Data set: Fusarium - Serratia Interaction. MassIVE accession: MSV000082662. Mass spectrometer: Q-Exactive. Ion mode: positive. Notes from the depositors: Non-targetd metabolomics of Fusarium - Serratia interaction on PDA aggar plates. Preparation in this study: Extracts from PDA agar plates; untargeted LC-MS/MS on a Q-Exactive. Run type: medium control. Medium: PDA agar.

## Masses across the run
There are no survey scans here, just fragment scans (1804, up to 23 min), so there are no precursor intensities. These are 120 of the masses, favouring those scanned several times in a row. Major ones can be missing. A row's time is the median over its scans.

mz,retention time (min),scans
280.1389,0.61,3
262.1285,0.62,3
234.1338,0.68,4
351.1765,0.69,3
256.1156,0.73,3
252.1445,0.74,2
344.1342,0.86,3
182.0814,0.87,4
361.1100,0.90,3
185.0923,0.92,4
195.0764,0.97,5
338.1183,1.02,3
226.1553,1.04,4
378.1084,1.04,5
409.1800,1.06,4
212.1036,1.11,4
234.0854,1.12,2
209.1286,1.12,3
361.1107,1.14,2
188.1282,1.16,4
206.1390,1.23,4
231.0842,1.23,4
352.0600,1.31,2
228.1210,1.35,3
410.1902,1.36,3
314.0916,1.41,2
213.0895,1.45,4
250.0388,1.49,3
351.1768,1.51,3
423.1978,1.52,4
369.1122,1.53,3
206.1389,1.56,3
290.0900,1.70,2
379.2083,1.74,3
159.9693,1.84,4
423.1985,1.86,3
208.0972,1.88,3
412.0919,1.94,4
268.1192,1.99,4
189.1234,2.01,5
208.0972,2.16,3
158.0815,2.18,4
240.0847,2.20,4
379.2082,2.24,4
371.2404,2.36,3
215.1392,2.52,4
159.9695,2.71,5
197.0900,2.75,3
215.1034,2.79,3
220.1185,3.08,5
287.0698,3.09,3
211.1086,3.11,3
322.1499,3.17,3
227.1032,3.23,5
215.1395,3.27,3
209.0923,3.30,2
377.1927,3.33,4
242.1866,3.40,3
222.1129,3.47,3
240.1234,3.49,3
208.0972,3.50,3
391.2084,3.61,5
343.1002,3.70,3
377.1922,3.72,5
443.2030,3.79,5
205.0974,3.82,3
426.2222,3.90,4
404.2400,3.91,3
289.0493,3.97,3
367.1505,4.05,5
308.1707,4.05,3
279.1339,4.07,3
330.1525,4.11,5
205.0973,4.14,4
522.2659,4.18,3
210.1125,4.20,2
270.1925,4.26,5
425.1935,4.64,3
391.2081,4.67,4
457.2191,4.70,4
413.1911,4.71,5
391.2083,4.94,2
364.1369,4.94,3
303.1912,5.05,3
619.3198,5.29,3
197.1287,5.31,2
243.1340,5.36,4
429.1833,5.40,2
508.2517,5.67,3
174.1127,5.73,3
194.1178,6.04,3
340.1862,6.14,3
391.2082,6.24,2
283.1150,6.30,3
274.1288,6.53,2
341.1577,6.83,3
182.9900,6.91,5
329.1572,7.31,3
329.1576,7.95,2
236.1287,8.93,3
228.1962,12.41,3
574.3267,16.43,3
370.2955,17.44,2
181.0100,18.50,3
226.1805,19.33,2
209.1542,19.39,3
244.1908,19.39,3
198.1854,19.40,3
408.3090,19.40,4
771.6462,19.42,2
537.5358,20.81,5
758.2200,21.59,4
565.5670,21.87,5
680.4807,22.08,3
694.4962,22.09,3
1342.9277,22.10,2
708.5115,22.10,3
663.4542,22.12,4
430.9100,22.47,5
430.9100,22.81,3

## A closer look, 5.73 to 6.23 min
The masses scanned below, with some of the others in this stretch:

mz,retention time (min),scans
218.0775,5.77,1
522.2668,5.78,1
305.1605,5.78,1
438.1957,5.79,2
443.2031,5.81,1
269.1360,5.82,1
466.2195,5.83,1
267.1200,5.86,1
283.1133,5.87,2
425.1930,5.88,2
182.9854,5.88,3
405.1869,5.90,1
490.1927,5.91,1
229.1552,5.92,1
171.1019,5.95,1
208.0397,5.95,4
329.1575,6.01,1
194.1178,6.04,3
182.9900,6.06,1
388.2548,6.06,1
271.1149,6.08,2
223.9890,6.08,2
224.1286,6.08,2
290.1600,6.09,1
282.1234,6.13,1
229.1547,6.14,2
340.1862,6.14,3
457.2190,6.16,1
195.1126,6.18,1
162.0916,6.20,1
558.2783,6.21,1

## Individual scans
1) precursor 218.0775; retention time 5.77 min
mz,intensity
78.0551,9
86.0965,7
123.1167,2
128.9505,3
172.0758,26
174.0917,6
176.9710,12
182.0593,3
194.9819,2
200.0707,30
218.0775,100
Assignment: By mass alone: 78.0551 C2H8NO2+. No confident formula. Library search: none.

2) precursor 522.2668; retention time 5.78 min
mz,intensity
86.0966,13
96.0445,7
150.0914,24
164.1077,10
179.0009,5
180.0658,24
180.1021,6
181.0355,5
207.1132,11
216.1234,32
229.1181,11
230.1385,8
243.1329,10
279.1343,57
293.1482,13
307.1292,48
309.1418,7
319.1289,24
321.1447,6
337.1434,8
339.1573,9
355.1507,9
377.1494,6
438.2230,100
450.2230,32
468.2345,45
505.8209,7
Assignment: Losses from the precursor: 3 H2O to 468.2345. By mass alone: 164.1077 C10H14NO+, 150.0914 C9H12NO+, 96.0445 C5H6NO+, 86.0966 C5H12N+. No confident formula. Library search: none.

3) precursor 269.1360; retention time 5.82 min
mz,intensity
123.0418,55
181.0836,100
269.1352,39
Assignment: Tentative composition C12H22NaO5+.
Annotated peaks:
269.1352 = precursor
181.0836 = C8H14NaO3+ (loss of C4H8O2)
123.0418 = C5H8NaO2+ (loss of C7H14O3)

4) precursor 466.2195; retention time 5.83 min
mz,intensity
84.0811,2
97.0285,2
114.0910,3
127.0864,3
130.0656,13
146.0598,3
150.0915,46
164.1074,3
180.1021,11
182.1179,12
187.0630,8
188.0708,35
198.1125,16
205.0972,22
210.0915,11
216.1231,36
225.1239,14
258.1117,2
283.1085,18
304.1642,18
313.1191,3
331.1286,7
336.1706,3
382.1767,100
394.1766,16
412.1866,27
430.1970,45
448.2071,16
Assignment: Likely formula C22H31N3O8 ([M+H]+, ion C22H32N3O8+).
Annotated peaks:
448.2071 = C22H30N3O7+ (loss of H2O)
430.1970 = C22H28N3O6+ (loss of 2 H2O)
412.1866 = C22H26N3O5+ (loss of 3 H2O)
394.1766 = C22H24N3O4+
382.1767 = C21H24N3O4+
331.1286 = C17H19N2O5+ (loss of C5H13NO3)
304.1642 = C16H22N3O3+ (loss of C6H10O5)
225.1239 = C11H17N2O3+
216.1231 = C10H18NO4+
210.0915 = C14H12NO+
205.0972 = C11H13N2O2+
198.1125 = C10H16NO3+
188.0708 = C11H10NO2+
182.1179 = C10H16NO2+
180.1021 = C10H14NO2+
150.0915 = C9H12NO+
130.0656 = C9H8N+

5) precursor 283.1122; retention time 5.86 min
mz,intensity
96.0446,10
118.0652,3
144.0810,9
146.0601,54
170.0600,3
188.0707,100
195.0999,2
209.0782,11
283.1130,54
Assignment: By mass alone: 144.0810 C10H10N+, 96.0446 C5H6NO+. No confident formula. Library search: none.

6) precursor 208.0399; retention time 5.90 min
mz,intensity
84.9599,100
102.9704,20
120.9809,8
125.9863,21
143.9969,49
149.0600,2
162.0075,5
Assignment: Likely calcium adduct ion: CaC7H10N3O2+.

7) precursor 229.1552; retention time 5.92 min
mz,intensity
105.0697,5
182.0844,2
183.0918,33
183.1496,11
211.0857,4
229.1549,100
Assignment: Composition C11H21N2O3+; not identified further. A better scan would help confirm this.

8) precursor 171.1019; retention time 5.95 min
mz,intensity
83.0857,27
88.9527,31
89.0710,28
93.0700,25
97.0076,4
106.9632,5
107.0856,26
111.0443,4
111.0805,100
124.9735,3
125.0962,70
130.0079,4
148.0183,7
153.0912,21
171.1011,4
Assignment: Likely formula C9H14O3 ([M+H]+, ion C9H15O3+).
Annotated peaks:
171.1011 = precursor
153.0912 = C9H13O2+ (loss of H2O)
125.0962 = C8H13O+ (loss of CH2O2)
111.0805 = C7H11O+ (loss of C2H4O2)
107.0856 = C8H11+ (loss of CH2O2 + H2O)
93.0700 = C7H9+ (loss of C2H6O3)
83.0857 = C6H11+ (loss of C3H4O3)

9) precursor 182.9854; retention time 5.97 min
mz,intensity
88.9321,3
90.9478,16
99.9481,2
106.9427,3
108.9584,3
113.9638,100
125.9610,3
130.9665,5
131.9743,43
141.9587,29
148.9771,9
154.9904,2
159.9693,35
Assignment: Reads as inorganic or metal-containing ion.

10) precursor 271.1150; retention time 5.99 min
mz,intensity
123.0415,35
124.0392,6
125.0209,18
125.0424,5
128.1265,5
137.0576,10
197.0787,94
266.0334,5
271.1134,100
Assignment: No confident formula. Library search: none.

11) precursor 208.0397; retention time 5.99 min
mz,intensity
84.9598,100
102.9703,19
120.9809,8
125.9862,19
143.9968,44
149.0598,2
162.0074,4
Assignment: Likely calcium adduct ion: CaC7H10N3O2+.

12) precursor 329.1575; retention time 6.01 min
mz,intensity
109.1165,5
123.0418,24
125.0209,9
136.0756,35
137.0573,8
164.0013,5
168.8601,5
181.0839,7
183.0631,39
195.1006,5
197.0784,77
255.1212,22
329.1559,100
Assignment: Tentative composition C14H26NaO7+.
Annotated peaks:
329.1559 = precursor
255.1212 = C11H20NaO5+ (loss of C3H6O2)
197.0784 = C8H14NaO4+ (loss of C6H12O3)
183.0631 = C7H12NaO4+ (loss of C7H14O3)
181.0839 = C8H14NaO3+ (loss of C6H12O4)
137.0573 = C6H10NaO2+ (loss of C8H16O5)
125.0209 = C4H6NaO3+
123.0418 = C5H8NaO2+

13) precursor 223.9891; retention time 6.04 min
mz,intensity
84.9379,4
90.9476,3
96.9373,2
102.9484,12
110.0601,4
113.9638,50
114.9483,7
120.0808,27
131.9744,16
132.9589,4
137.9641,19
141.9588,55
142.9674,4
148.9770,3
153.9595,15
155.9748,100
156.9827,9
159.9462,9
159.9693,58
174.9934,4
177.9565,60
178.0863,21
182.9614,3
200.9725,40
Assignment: Reads as inorganic or metal-containing ion.

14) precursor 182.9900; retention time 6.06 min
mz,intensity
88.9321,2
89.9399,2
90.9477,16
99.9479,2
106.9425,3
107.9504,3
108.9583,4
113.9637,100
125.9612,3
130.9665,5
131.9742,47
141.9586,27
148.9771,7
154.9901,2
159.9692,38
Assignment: Reads as inorganic or metal-containing ion.

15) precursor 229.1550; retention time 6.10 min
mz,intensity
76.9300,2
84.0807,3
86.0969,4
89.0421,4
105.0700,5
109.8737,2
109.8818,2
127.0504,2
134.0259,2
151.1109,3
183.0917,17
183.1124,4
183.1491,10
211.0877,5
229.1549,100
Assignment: Likely formula C11H20N2O3 ([M+H]+, ion C11H21N2O3+).

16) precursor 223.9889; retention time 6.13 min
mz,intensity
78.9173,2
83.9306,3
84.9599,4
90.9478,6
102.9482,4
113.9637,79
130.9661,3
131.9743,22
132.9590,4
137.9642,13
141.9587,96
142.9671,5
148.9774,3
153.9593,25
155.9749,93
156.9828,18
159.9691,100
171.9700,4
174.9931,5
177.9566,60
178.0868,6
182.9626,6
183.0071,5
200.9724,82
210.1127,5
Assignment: Reads as inorganic or metal-containing ion.

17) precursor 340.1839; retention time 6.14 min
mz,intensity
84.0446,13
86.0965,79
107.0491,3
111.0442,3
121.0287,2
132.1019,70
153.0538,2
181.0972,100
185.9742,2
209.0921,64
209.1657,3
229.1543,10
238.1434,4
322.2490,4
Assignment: By mass alone: 132.1019 C6H14NO2+, 86.0965 C5H12N+, 84.0446 C4H6NO+. Possible markers: 86.0965 (leucine or isoleucine immonium). No confident formula. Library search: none.

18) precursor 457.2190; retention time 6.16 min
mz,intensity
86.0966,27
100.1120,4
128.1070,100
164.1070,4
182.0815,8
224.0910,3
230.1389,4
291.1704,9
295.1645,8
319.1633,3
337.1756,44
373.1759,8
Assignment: Tentative composition C21H33N2O9+.
Annotated peaks:
373.1759 = C20H25N2O5+
337.1756 = C17H25N2O5+ (loss of C4H8O4)
295.1645 = C15H23N2O4+ (loss of C6H10O5)
291.1704 = C16H23N2O3+ (loss of C5H10O6)
230.1389 = C11H20NO4+
182.0815 = C9H12NO3+
128.1070 = C7H14NO+
86.0966 = C5H12N+

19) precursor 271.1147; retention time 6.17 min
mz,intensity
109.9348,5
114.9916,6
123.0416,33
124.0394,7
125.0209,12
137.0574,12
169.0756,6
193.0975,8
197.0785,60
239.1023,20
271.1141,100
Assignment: Tentative composition C11H20NaO6+.
Annotated peaks:
271.1141 = precursor
197.0785 = C8H14NaO4+ (loss of C3H6O2)
137.0574 = C6H10NaO2+ (loss of C5H10O4)
125.0209 = C4H6NaO3+ (loss of C7H14O3)
123.0416 = C5H8NaO2+ (loss of C6H12O4)

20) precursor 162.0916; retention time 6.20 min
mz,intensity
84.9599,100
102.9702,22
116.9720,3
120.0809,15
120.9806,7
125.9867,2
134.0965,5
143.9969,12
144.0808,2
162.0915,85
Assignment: Tentative composition C10H12NO+. Some main peaks are unassigned, so the spectrum may be mixed.

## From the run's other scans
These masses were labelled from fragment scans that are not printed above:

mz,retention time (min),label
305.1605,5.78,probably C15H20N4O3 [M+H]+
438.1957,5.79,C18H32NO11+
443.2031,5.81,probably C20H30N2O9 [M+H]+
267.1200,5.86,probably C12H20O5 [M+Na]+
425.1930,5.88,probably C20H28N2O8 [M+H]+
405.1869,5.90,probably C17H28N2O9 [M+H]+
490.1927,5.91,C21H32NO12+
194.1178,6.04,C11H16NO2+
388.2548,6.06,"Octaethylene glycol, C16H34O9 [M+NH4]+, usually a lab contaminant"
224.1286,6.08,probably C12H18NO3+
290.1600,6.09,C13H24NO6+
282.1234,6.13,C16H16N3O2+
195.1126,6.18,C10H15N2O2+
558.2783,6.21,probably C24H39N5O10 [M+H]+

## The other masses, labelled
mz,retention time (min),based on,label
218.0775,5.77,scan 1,no label
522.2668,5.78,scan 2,no label
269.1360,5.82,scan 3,tentatively C12H22NaO5+
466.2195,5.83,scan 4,probably C22H31N3O8 [M+H]+
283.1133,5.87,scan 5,no label
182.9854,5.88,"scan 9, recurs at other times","probably an inorganic or metal-containing ion (perhaps background, or a peak's tail)"
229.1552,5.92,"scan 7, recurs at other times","probably C11H21N2O3+ (perhaps background, or a peak's tail)"
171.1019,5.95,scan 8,probably C9H14O3 [M+H]+
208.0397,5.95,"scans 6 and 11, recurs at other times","probably a calcium adduct ion (perhaps background, or a peak's tail)"
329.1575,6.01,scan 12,tentatively C14H26NaO7+
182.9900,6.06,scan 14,probably an inorganic or metal-containing ion
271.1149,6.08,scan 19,tentatively C11H20NaO6+
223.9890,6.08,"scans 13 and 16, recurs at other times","probably an inorganic or metal-containing ion (perhaps background, or a peak's tail)"
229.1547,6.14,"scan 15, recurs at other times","probably C11H20N2O3 [M+H]+ (perhaps background, or a peak's tail)"
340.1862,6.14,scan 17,no label
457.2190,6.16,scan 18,tentatively C21H33N2O9+
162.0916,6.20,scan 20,tentatively C10H12NO+ (the spectrum may be mixed)